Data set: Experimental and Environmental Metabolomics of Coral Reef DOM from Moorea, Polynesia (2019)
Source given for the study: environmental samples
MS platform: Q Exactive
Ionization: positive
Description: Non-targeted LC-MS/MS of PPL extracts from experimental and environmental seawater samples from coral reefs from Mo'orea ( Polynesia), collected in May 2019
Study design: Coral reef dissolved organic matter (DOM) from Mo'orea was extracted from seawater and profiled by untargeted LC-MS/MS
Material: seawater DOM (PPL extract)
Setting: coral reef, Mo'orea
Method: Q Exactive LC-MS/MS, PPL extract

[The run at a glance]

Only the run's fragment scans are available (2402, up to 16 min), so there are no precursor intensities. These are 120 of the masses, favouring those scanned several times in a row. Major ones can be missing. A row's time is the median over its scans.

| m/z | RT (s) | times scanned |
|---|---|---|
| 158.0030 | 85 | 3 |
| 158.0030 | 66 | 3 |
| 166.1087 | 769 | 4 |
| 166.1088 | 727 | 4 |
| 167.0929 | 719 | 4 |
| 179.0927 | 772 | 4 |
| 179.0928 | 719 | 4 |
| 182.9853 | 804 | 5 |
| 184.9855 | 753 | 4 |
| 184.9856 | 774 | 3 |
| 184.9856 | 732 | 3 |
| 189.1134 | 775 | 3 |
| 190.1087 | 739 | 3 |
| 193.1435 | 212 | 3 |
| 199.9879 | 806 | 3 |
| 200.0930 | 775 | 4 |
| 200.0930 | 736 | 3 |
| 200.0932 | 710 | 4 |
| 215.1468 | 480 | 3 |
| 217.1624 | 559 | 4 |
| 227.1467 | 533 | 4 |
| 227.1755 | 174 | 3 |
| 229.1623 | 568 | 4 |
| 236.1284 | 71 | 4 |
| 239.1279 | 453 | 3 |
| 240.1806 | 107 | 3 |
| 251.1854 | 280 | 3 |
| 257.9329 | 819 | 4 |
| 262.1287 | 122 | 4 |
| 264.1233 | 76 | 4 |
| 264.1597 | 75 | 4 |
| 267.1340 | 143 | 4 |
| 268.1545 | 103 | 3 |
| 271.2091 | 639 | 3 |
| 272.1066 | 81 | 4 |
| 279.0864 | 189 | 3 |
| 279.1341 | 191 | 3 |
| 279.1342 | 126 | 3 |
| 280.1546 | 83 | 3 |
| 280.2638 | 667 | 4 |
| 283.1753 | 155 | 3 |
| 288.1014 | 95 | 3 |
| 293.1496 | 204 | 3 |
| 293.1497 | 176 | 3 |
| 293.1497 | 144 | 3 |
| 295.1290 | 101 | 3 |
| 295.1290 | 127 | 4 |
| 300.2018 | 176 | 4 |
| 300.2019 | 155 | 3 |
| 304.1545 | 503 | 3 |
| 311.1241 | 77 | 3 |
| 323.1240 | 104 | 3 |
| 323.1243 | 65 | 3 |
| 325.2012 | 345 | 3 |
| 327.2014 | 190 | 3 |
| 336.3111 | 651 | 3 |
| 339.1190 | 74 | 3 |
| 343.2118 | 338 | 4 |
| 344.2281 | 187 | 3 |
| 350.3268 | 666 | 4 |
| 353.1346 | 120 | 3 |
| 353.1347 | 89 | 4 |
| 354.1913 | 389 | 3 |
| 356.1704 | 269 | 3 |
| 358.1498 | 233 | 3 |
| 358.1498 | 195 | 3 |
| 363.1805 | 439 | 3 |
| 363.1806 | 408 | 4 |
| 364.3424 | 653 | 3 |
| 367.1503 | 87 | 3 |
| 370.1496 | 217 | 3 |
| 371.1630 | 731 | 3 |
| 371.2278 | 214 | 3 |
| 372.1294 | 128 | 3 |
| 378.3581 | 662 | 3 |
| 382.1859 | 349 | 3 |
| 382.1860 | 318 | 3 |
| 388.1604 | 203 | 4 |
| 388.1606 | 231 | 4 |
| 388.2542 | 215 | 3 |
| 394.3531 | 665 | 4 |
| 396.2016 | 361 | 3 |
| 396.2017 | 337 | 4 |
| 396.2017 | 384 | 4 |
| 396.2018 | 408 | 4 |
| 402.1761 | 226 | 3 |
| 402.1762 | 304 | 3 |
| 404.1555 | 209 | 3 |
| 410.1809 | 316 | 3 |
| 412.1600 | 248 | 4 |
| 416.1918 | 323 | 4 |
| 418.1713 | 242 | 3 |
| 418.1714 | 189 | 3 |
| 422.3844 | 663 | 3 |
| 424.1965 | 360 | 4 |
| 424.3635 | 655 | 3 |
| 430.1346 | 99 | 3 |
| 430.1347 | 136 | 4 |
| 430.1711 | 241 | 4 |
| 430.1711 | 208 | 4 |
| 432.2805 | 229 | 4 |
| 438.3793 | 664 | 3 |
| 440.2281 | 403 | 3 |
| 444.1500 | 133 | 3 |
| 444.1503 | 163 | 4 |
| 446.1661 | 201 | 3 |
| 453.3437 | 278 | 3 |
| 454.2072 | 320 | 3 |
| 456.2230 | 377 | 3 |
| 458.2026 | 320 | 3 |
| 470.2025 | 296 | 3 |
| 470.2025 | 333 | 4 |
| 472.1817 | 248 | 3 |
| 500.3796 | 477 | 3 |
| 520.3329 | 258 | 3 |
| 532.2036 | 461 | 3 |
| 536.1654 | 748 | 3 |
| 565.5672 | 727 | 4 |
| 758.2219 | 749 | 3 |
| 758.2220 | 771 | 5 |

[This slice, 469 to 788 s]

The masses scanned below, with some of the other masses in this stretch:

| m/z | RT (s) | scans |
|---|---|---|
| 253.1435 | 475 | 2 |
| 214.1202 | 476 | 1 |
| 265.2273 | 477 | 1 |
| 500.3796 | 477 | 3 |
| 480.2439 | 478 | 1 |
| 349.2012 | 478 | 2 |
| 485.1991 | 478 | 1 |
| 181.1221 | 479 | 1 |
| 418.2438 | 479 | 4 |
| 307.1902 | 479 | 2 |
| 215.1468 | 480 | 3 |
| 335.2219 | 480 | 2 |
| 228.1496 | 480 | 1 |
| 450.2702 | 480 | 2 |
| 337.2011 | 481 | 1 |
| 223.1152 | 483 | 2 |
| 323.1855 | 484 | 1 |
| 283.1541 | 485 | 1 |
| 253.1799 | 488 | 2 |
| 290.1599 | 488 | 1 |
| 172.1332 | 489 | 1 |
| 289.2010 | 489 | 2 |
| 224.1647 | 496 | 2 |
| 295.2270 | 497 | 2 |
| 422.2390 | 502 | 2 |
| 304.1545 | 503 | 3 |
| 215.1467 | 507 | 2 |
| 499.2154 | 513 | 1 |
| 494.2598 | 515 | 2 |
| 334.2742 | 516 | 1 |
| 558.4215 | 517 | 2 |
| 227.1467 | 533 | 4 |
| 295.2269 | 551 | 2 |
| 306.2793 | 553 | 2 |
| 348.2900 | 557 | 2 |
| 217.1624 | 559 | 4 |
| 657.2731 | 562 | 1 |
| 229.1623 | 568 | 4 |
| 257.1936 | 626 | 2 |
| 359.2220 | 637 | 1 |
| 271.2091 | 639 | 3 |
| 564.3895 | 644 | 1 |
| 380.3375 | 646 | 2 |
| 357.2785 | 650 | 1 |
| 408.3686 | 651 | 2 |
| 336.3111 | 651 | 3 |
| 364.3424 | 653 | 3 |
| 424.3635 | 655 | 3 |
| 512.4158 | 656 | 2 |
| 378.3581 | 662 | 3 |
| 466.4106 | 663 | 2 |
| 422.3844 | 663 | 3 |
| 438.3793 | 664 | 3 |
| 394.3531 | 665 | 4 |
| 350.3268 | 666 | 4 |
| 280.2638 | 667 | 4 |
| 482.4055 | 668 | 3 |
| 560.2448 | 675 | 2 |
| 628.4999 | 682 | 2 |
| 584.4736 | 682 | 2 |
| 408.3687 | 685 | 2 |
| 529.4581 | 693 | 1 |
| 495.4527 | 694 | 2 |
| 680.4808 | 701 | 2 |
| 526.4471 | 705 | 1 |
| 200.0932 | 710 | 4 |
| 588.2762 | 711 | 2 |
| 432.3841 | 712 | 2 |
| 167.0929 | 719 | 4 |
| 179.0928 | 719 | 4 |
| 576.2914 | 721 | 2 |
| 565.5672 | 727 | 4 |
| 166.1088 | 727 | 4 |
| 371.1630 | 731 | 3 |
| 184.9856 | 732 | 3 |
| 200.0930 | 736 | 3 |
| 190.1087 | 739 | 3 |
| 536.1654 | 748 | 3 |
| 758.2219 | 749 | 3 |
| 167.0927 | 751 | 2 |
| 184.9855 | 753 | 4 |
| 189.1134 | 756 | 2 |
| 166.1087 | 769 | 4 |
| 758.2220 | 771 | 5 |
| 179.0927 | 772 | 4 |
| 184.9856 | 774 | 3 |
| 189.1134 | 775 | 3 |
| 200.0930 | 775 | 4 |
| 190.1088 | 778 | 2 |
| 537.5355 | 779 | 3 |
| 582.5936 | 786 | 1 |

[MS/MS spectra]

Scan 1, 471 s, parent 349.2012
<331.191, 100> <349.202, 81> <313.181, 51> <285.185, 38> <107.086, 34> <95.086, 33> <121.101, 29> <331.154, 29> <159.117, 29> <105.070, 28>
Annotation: Likely formula C20H28O5 ([M+H]+, ion C20H29O5+). (p = 0.89).
Peaks:
- 95.086 = C7H11+
- 105.070 = C8H9+
- 107.086 = C8H11+
- 121.101 = C9H13+
- 159.117 = C12H15+
- 285.185 = C19H25O2+ (CH2O2 + H2O lost)
- 313.181 = C20H25O3+ (2 H2O lost)
- 331.191 = C20H27O4+ (H2O lost)
- 349.202 = C20H29O5+ (precursor)

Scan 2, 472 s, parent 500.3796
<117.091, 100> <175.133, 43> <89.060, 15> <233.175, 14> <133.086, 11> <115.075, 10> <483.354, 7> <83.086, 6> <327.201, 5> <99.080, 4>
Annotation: [M+NH4]+ of C24H50O9, probably PPG (8), CC(O)COC(C)COC(C)COC(C)COC(C)COC(C)COC(C)COC(C)CO. (p = 0.75).
Peaks:
- 83.086 = C6H11+
- 89.060 = C4H9O2+ (piece *COC(C)CO)
- 99.080 = C6H11O+
- 115.075 = C6H11O2+
- 117.091 = C6H13O2+
- 133.086 = C6H13O3+
- 175.133 = C9H19O3+
- 233.175 = C12H25O4+
- 327.201 = C14H31O8+
- 483.354 = C24H51O9+ (NH3 lost)
Structure candidates for C24H50O9 [M+NH4]+, most likely first:
- PPG (8), CC(O)COC(C)COC(C)COC(C)COC(C)COC(C)COC(C)COC(C)CO, p=0.75
- OCCCOCCCOCCCOCCCOCCCOCCCOCCCOCCCO, p=0.05
- CC(O)COC(C)COC(C)COC(C)COCC(C)OCC(C)OCC(C)OCC(C)O, p=0.04
- none of these, p=0.16

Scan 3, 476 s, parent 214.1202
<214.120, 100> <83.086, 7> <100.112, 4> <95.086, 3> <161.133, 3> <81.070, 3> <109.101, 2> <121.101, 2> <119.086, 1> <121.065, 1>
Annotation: Ion formula probably C12H17NNaO+. This scan alone may not settle the call. (p = 0.79).
Peaks:
- 81.070 = C6H9+
- 83.086 = C6H11+
- 95.086 = C7H11+
- 100.112 = C6H14N+
- 109.101 = C8H13+
- 119.086 = C9H11+ (C3H6NNaO lost)
- 121.065 = C8H9O+ (C4H8NNa lost)
- 121.101 = C9H13+ (C3H4NNaO lost)
- 161.133 = C12H17+ (NNaO lost)
- 214.120 = C12H17NNaO+ (precursor)

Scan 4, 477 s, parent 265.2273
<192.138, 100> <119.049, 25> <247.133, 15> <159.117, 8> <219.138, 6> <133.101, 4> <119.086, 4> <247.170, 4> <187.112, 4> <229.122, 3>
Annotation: Ion formula probably C16H29N2O+. This spectrum alone may not be enough to confirm it. (p = 0.66).
Peaks:
- 119.049 = C8H7O+
- 192.138 = C12H18NO+ (C4H11N lost)

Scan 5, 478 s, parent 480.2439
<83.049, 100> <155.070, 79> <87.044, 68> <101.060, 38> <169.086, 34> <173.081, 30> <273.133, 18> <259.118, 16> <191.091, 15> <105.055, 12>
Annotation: Likely formula C21H34O11 ([M+NH4]+, ion C21H38NO11+). (p = 1.00).
Peaks:
- 83.049 = C5H7O+
- 87.044 = C4H7O2+
- 101.060 = C5H9O2+
- 105.055 = C4H9O3+
- 155.070 = C8H11O3+
- 169.086 = C9H13O3+
- 173.081 = C8H13O4+
- 191.091 = C8H15O5+
- 259.118 = C12H19O6+
- 273.133 = C13H21O6+

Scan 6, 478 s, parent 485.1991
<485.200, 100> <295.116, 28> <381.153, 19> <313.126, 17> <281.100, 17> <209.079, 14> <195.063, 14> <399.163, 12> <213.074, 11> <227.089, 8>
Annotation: Elutes with scan 5, and the two masses fit one molecule, C21H34O11, as [M+NH4]+ there and [M+Na]+ here. So this ion is probably C21H34NaO11+.
Peaks:
- 195.063 = C8H12NaO4+
- 209.079 = C9H14NaO4+
- 213.074 = C8H14NaO5+
- 227.089 = C9H16NaO5+
- 281.100 = C12H18NaO6+
- 295.116 = C13H20NaO6+
- 313.126 = C13H22NaO7+
- 381.153 = C17H26NaO8+
- 399.163 = C17H28NaO9+ (C4H6O2 lost)
- 485.200 = C21H34NaO11+ (precursor)
Structure candidates for C21H34O11 [M+Na]+, most likely first:
- COC(=O)CC(C)OC(=O)CC(C)OC(=O)CC(C)OC(=O)CC(C)OC(=O)CC(C)O (in silico), p=0.20
- none of these, p=0.80

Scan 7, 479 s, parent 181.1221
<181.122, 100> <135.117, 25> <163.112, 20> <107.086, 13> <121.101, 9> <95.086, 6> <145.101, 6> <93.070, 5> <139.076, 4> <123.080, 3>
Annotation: Neutral formula C11H16O2 ([M+H]+); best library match Dihydroactinidiolide, SMILES CC1(C)CCCC2(C)OC(=O)C=C12.
Peaks:
- 93.070 = C7H9+ (C4H8O2 lost)
- 95.086 = C7H11+ (C4H6O2 lost)
- 107.086 = C8H11+ (C3H6O2 lost)
- 121.101 = C9H13+ (C2H4O2 lost)
- 123.080 = C8H11O+ (C3H6O lost)
- 135.117 = C10H15+ (CH2O2 lost)
- 139.076 = C8H11O2+ (C3H6 lost)
- 145.101 = C11H13+ (2 H2O lost)
- 163.112 = C11H15O+ (H2O lost)
- 181.122 = C11H17O2+ (precursor)

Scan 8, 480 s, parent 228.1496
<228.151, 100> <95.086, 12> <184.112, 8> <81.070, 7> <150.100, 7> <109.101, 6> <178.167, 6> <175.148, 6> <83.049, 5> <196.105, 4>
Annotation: Ion formula probably C14H18N3+.

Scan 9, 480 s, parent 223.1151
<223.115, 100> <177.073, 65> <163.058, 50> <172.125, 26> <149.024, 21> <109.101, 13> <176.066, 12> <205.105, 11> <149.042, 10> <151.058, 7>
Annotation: Likely formula C13H18OS ([M+H]+, ion C13H19OS+). (p = 0.82).
Peaks:
- 109.101 = C8H13+
- 149.042 = C9H9S+ (C4H10O lost)
- 151.058 = C9H11S+ (C4H8O lost)
- 163.058 = C10H11S+ (C3H8O lost)
- 172.125 = C13H16+•
- 176.066 = C11H12S+•
- 177.073 = C11H13S+ (C2H6O lost)
- 205.105 = C13H17S+ (H2O lost)
- 223.115 = C13H19OS+ (precursor)

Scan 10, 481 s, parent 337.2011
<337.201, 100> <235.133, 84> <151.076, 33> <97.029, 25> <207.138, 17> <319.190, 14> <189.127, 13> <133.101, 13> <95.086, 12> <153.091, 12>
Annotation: Ion formula C19H29O5+; adduct and structure open. (p = 1.00).
Peaks:
- 95.086 = C7H11+
- 97.029 = C5H5O2+
- 133.101 = C10H13+
- 151.076 = C9H11O2+
- 153.091 = C9H13O2+
- 189.127 = C13H17O+
- 207.138 = C13H19O2+
- 235.133 = C14H19O3+
- 319.190 = C19H27O4+ (H2O lost)
- 337.201 = C19H29O5+ (precursor)

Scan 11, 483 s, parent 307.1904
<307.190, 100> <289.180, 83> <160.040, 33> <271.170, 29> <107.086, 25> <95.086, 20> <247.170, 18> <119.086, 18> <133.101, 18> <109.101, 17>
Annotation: Ion formula C18H27O4+; adduct and structure open. (p = 1.00).
Peaks:
- 95.086 = C7H11+
- 107.086 = C8H11+
- 109.101 = C8H13+
- 119.086 = C9H11+
- 133.101 = C10H13+
- 247.170 = C16H23O2+ (C2H4O2 lost)
- 271.170 = C18H23O2+ (2 H2O lost)
- 289.180 = C18H25O3+ (H2O lost)
- 307.190 = C18H27O4+ (precursor)

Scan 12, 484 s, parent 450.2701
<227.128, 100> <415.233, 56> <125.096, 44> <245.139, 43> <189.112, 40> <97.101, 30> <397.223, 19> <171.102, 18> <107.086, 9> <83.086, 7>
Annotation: Ion formula probably C21H40NO9+.
Peaks:
- 83.086 = C6H11+
- 97.101 = C7H13+
- 107.086 = C8H11+
- 125.096 = C8H13O+
- 171.102 = C9H15O3+
- 189.112 = C9H17O4+
- 227.128 = C12H19O4+
- 245.139 = C12H21O5+
- 397.223 = C21H33O7+ (2 H2O + NH3 lost)
- 415.233 = C21H35O8+ (H2O + NH3 lost)

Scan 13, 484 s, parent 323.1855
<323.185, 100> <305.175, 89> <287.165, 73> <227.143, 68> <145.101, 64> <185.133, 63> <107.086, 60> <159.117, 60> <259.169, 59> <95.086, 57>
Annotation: Likely formula C18H26O5 ([M+H]+, ion C18H27O5+). (p = 0.86).
Peaks:
- 95.086 = C7H11+
- 107.086 = C8H11+
- 145.101 = C11H13+
- 159.117 = C12H15+
- 185.133 = C14H17+
- 227.143 = C16H19O+
- 259.169 = C17H23O2+ (CH2O2 + H2O lost)
- 287.165 = C18H23O3+ (2 H2O lost)
- 305.175 = C18H25O4+ (H2O lost)
- 323.185 = C18H27O5+ (precursor)

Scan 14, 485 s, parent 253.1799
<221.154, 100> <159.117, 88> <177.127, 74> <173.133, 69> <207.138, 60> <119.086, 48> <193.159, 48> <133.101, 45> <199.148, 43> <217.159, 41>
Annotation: Ion formula C15H25O3+; adduct and structure open. (p = 1.00).
Peaks:
- 119.086 = C9H11+
- 133.101 = C10H13+
- 159.117 = C12H15+
- 173.133 = C13H17+
- 177.127 = C12H17O+ (C3H8O2 lost)
- 193.159 = C13H21O+ (C2H4O2 lost)
- 199.148 = C15H19+ (3 H2O lost)
- 207.138 = C13H19O2+ (C2H6O lost)
- 217.159 = C15H21O+ (2 H2O lost)
- 221.154 = C14H21O2+ (CH4O lost)

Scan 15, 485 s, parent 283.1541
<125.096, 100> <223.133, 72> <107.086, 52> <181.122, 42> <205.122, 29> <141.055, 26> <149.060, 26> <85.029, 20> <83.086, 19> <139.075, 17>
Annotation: Ion formula C15H23O5+; adduct and structure open. (p = 1.00).
Peaks:
- 83.086 = C6H11+
- 85.029 = C4H5O2+
- 107.086 = C8H11+
- 125.096 = C8H13O+
- 139.075 = C8H11O2+
- 141.055 = C7H9O3+
- 149.060 = C9H9O2+
- 181.122 = C11H17O2+
- 205.122 = C13H17O2+ (C2H6O3 lost)
- 223.133 = C13H19O3+ (C2H4O2 lost)

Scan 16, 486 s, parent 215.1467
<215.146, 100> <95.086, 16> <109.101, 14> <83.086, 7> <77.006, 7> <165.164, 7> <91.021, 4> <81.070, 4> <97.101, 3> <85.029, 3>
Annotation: Ion formula C12H23OS+; adduct and structure open. (p = 1.00).
Peaks:
- 77.006 = C2H5OS+
- 81.070 = C6H9+
- 83.086 = C6H11+
- 91.021 = C3H7OS+
- 95.086 = C7H11+
- 97.101 = C7H13+
- 109.101 = C8H13+
- 165.164 = C12H21+ (H2OS lost)
- 215.146 = C12H23OS+ (precursor)

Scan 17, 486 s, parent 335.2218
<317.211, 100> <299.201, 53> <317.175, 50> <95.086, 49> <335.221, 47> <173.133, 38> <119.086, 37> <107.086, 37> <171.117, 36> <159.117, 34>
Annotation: Ion formula C20H31O4+; adduct and structure open. (p = 1.00).
Peaks:
- 95.086 = C7H11+
- 107.086 = C8H11+
- 119.086 = C9H11+
- 159.117 = C12H15+
- 171.117 = C13H15+
- 173.133 = C13H17+
- 299.201 = C20H27O2+ (2 H2O lost)
- 317.211 = C20H29O3+ (H2O lost)
- 335.221 = C20H31O4+ (precursor)

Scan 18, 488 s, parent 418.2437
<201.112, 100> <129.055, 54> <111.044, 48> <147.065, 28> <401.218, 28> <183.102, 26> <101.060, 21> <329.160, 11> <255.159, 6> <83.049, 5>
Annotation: Formula C20H32O8, ion [M+NH4]+. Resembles (AA-BD)2 cylic (O=C1CCCCC(=O)OCCCCOC(=O)CCCCC(=O)OCCCCO1) but not peak for peak; possibly an isomer.
Peaks:
- 83.049 = C5H7O+
- 101.060 = C5H9O2+
- 111.044 = C6H7O2+
- 129.055 = C6H9O3+
- 147.065 = C6H11O4+
- 183.102 = C10H15O3+
- 201.112 = C10H17O4+
- 255.159 = C14H23O4+
- 401.218 = C20H33O8+ (NH3 lost)

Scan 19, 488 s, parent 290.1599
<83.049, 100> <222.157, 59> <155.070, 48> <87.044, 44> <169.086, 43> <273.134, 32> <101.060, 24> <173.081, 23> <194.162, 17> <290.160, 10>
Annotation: Likely formula C13H20O6 ([M+NH4]+, ion C13H24NO6+). (p = 0.99).
Peaks:
- 83.049 = C5H7O+
- 87.044 = C4H7O2+
- 101.060 = C5H9O2+
- 155.070 = C8H11O3+
- 169.086 = C9H13O3+
- 173.081 = C8H13O4+
- 273.134 = C13H21O6+ (NH3 lost)
- 290.160 = C13H24NO6+ (precursor)
Structure candidates for C13H20O6 [M+NH4]+, most likely first:
- CCC1CC(=O)OC(C)CC(=O)OC(C)CC(=O)O1, p=0.07
- CC1CCC(=O)OC(C)CC(=O)OC(C)CC(=O)O1 (in silico), p=0.06
- none of these, p=0.87

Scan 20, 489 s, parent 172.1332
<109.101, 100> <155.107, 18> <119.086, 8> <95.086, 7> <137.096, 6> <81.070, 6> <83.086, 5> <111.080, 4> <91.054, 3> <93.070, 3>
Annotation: Likely formula C9H14O2 ([M+NH4]+, ion C9H18NO2+). (p = 0.83).
Peaks:
- 81.070 = C6H9+ (C3H9NO2 lost)
- 83.086 = C6H11+ (C3H7NO2 lost)
- 95.086 = C7H11+ (C2H7NO2 lost)
- 109.101 = C8H13+ (CH5NO2 lost)
- 119.086 = C9H11+ (2 H2O + NH3 lost)
- 137.096 = C9H13O+ (H2O + NH3 lost)
- 155.107 = C9H15O2+ (NH3 lost)

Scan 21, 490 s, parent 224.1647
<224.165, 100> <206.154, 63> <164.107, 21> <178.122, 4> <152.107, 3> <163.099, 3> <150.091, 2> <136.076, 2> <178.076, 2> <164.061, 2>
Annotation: Likely formula C13H21NO2 ([M+H]+, ion C13H22NO2+). (p = 0.85).
Peaks:
- 152.107 = C9H14NO+ (C4H8O lost)
- 164.107 = C10H14NO+ (C3H8O lost)
- 178.122 = C11H16NO+ (C2H6O lost)
- 206.154 = C13H20NO+ (H2O lost)
- 224.165 = C13H22NO2+ (precursor)

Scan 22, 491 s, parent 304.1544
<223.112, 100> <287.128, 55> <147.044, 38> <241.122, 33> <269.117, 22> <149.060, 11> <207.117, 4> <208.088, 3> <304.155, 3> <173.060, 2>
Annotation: Likely formula C17H18O4 ([M+NH4]+, ion C17H22NO4+). (p = 0.96).
Peaks:
- 147.044 = C9H7O2+
- 149.060 = C9H9O2+
- 223.112 = C16H15O+
- 241.122 = C16H17O2+ (CH5NO2 lost)
- 269.117 = C17H17O3+ (H2O + NH3 lost)
- 287.128 = C17H19O4+ (NH3 lost)
- 304.155 = C17H22NO4+ (precursor)

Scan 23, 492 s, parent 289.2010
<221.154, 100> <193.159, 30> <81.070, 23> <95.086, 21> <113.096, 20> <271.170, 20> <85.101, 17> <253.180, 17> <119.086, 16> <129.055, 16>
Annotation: Likely formula C15H28O5 ([M+H]+, ion C15H29O5+). (p = 0.96).
Peaks:
- 81.070 = C6H9+
- 85.101 = C6H13+
- 95.086 = C7H11+
- 113.096 = C7H13O+
- 119.086 = C9H11+
- 129.055 = C6H9O3+
- 193.159 = C13H21O+
- 221.154 = C14H21O2+
- 253.180 = C15H25O3+ (2 H2O lost)

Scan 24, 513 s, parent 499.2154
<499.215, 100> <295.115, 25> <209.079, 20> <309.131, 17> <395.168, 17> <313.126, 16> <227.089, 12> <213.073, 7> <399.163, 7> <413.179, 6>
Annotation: Likely formula C22H36O11 ([M+Na]+, ion C22H36NaO11+). (p = 0.95).
Peaks:
- 209.079 = C9H14NaO4+
- 213.073 = C8H14NaO5+
- 227.089 = C9H16NaO5+
- 295.115 = C13H20NaO6+
- 309.131 = C14H22NaO6+
- 313.126 = C13H22NaO7+
- 395.168 = C18H28NaO8+
- 399.163 = C17H28NaO9+
- 413.179 = C18H30NaO9+ (C4H6O2 lost)
- 499.215 = C22H36NaO11+ (precursor)

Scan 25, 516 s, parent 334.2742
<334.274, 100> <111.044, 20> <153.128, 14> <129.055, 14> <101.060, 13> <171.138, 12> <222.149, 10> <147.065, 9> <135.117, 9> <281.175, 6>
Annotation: Likely formula C21H35NO2 ([M+H]+, ion C21H36NO2+). (p = 0.90).
Peaks:
- 101.060 = C5H9O2+
- 111.044 = C6H7O2+
- 135.117 = C10H15+
- 153.128 = C10H17O+
- 171.138 = C10H19O2+
- 222.149 = C13H20NO2+
- 334.274 = C21H36NO2+ (precursor)

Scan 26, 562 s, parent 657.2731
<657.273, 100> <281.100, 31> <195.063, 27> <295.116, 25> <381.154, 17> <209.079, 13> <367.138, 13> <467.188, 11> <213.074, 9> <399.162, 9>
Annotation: Likely formula C29H46O15 ([M+Na]+, ion C29H46NaO15+). (p = 0.99).
Peaks:
- 195.063 = C8H12NaO4+
- 209.079 = C9H14NaO4+
- 213.074 = C8H14NaO5+
- 281.100 = C12H18NaO6+
- 295.116 = C13H20NaO6+
- 367.138 = C16H24NaO8+
- 399.162 = C17H28NaO9+
- 467.188 = C21H32NaO10+
- 657.273 = C29H46NaO15+ (precursor)

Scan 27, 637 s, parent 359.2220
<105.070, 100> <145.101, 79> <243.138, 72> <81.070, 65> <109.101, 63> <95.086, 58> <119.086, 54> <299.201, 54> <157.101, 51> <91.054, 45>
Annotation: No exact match. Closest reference: 9-hydroxy-1,4a-dimethyl-7-propan-2-yl-2,3,4,9,10,10a-hexahydrophenanthrene-1-carboxylic acid, CC(C)c1ccc2c(c1)C(O)CC1C(C)(C(=O)O)CCCC21C ([M+H]+ 317.2111), shifted by +42.0106 (+C2H2O). (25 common, 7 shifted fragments) So [M+H]+ of C22H30O4. The formula is firmer than the structure.
Peaks:
- 81.070 = C6H9+
- 91.054 = C7H7+
- 95.086 = C7H11+
- 105.070 = C8H9+
- 109.101 = C8H13+
- 119.086 = C9H11+
- 145.101 = C11H13+
- 157.101 = C12H13+

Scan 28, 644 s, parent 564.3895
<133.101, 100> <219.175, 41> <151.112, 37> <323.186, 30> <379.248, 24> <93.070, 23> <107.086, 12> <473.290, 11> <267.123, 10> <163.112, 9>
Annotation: Likely formula C32H50O7 ([M+NH4]+, ion C32H54NO7+). (p = 0.99).
Peaks:
- 93.070 = C7H9+
- 107.086 = C8H11+
- 133.101 = C10H13+
- 151.112 = C10H15O+
- 163.112 = C11H15O+
- 219.175 = C15H23O+
- 267.123 = C14H19O5+
- 323.186 = C18H27O5+
- 379.248 = C22H35O5+

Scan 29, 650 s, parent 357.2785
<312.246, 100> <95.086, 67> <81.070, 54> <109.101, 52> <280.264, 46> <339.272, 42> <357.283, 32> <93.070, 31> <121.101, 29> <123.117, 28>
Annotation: Ion formula probably C24H37O2+. (p = 0.81).
Peaks:
- 81.070 = C6H9+
- 93.070 = C7H9+
- 95.086 = C7H11+
- 109.101 = C8H13+
- 121.101 = C9H13+
- 123.117 = C9H15+
- 312.246 = C22H32O+•
- 357.283 = C24H37O2+ (precursor)

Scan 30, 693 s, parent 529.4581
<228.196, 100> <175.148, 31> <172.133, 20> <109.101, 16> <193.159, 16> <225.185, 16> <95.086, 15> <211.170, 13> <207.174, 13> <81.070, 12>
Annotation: Ion formula C30H61N2O5+; adduct and structure open. Another ion of the same compound would help confirm this. (p = 0.94).
Peaks:
- 81.070 = C6H9+
- 95.086 = C7H11+
- 109.101 = C8H13+
- 172.133 = C9H18NO2+
- 175.148 = C13H19+
- 193.159 = C13H21O+
- 207.174 = C14H23O+
- 211.170 = C13H23O2+
- 225.185 = C14H25O2+
- 228.196 = C13H26NO2+

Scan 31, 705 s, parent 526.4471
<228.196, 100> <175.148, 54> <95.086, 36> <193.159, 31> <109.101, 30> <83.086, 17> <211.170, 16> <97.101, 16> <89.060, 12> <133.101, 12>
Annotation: Formula only (level 4): ion C31H60NO5+; adduct uncertain.
Peaks:
- 83.086 = C6H11+
- 95.086 = C7H11+
- 97.101 = C7H13+
- 109.101 = C8H13+
- 133.101 = C10H13+
- 175.148 = C13H19+
- 193.159 = C13H21O+
- 211.170 = C13H23O2+
- 228.196 = C13H26NO2+

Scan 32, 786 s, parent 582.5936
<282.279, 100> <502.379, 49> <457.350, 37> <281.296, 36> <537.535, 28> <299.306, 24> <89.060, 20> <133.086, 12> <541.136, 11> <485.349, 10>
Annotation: Ion formula C36H76N3O2+; adduct and structure open. Another ion of the same compound would help confirm this. (p = 0.95).
Peaks:
- 281.296 = C18H37N2+
- 282.279 = C18H36NO+
- 299.306 = C18H39N2O+
- 537.535 = C34H69N2O2+ (C2H7N lost)

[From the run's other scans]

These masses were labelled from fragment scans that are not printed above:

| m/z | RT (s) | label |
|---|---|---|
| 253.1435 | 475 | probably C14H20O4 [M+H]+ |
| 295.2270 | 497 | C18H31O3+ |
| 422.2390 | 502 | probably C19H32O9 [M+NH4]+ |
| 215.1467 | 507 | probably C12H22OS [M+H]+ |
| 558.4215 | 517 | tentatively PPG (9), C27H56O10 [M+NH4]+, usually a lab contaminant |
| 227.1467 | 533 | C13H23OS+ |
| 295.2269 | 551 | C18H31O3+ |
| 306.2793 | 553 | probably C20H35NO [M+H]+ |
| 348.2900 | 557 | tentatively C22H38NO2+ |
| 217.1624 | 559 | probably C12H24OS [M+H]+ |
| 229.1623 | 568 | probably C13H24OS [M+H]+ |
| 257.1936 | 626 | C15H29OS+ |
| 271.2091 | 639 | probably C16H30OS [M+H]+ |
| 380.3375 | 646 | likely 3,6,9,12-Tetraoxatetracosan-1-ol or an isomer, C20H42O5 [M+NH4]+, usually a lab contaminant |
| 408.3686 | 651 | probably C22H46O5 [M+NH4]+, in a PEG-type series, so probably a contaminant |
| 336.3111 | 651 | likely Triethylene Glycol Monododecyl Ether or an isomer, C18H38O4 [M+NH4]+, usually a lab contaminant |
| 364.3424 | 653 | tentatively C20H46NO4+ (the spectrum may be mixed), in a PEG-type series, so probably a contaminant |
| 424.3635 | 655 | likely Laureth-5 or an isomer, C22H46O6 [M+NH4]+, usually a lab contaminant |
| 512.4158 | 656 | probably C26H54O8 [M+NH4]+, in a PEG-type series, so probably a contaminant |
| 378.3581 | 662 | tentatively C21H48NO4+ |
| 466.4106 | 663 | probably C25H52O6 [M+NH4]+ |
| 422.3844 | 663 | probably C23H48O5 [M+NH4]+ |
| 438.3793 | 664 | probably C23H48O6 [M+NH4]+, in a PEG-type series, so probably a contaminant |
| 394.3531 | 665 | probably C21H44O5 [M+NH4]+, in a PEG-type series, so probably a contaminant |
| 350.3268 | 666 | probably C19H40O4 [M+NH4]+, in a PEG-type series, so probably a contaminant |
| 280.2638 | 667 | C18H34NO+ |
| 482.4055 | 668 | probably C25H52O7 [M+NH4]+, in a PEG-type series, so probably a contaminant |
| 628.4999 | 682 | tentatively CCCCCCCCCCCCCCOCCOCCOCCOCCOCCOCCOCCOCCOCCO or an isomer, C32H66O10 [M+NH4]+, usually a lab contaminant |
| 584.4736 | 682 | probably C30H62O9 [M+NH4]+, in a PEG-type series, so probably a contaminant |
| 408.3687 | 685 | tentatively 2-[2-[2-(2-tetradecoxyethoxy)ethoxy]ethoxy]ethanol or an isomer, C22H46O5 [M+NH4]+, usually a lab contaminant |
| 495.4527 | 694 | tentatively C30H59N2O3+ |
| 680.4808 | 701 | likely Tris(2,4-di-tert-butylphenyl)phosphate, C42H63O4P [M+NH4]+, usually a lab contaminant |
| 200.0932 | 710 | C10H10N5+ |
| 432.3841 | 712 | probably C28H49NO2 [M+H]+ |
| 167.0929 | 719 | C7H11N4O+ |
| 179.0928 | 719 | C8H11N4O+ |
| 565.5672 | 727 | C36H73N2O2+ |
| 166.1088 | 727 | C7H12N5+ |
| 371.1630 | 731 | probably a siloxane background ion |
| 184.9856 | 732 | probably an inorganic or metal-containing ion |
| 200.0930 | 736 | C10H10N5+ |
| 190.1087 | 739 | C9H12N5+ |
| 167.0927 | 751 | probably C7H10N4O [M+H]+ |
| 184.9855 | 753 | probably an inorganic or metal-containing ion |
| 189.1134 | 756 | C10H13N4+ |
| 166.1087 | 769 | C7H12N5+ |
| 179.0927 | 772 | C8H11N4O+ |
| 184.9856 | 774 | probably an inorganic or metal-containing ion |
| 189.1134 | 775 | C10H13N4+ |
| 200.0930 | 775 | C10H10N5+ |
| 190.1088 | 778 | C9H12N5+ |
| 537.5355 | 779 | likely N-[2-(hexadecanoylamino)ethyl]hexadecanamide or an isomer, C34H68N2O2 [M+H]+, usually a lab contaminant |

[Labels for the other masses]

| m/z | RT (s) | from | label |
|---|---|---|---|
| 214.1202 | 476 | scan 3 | tentatively C12H17NNaO+ |
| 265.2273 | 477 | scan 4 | tentatively C16H29N2O+ |
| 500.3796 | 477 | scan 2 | likely PPG (8), C24H50O9 [M+NH4]+, usually a lab contaminant |
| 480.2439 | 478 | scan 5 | probably C21H34O11 [M+NH4]+ |
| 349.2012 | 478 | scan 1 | probably C20H28O5 [M+H]+ |
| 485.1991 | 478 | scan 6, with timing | probably [M+Na]+ of the molecule that gives 480.2439 (C21H34O11) |
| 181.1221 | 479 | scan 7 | putatively Dihydroactinidiolide, C11H16O2 [M+H]+ |
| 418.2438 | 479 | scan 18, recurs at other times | tentatively (AA-BD)2 cylic or an isomer, C20H32O8 [M+NH4]+, usually a lab contaminant (perhaps background, or a peak's tail) |
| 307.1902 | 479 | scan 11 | C18H27O4+ |
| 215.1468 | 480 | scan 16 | C12H23OS+ |
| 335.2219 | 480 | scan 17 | C20H31O4+ |
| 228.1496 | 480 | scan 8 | tentatively C14H18N3+ |
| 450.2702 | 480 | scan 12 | tentatively C21H40NO9+ |
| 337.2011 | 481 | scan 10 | C19H29O5+ |
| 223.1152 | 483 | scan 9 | probably C13H18OS [M+H]+ |
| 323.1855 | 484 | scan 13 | probably C18H26O5 [M+H]+ |
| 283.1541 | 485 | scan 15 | C15H23O5+ |
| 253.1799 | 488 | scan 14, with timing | probably [M+H-2H2O]+ of the molecule that gives 289.2010 (C15H28O5) |
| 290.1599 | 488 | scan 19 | probably C13H20O6 [M+NH4]+ |
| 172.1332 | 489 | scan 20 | probably C9H14O2 [M+NH4]+ |
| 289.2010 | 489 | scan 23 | probably C15H28O5 [M+H]+ |
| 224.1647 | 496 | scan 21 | probably C13H21NO2 [M+H]+ |
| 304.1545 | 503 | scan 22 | probably C17H18O4 [M+NH4]+ |
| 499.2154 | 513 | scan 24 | probably C22H36O11 [M+Na]+ |
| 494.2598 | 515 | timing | probably [M+NH4]+ of the molecule that gives 499.2154 (C22H36O11) |
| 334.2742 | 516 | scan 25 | probably C21H35NO2 [M+H]+ |
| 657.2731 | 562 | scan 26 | probably C29H46O15 [M+Na]+ |
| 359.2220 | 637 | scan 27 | probably C22H30O4 [M+H]+ |
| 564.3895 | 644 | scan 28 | probably C32H50O7 [M+NH4]+ |
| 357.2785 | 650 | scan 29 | tentatively C24H37O2+ |
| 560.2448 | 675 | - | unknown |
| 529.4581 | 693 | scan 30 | probably C30H61N2O5+ |
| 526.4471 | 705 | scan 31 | C31H60NO5+ |
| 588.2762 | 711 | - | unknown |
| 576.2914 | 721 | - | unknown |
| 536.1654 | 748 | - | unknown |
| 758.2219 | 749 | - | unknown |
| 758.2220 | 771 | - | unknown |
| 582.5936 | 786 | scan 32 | probably C36H76N3O2+ |

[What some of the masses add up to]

- At 478 s, 2 masses probably come from one molecule, C21H34O11: 480.2439 [M+NH4]+ and 485.1991 [M+Na]+.
- At 489 s, 2 masses probably come from one molecule, C15H28O5: 289.2010 [M+H]+ and 253.1799 [M+H-2H2O]+.
- At 513 s, 2 masses probably come from one molecule, C22H36O11: 499.2154 [M+Na]+ and 494.2598 [M+NH4]+.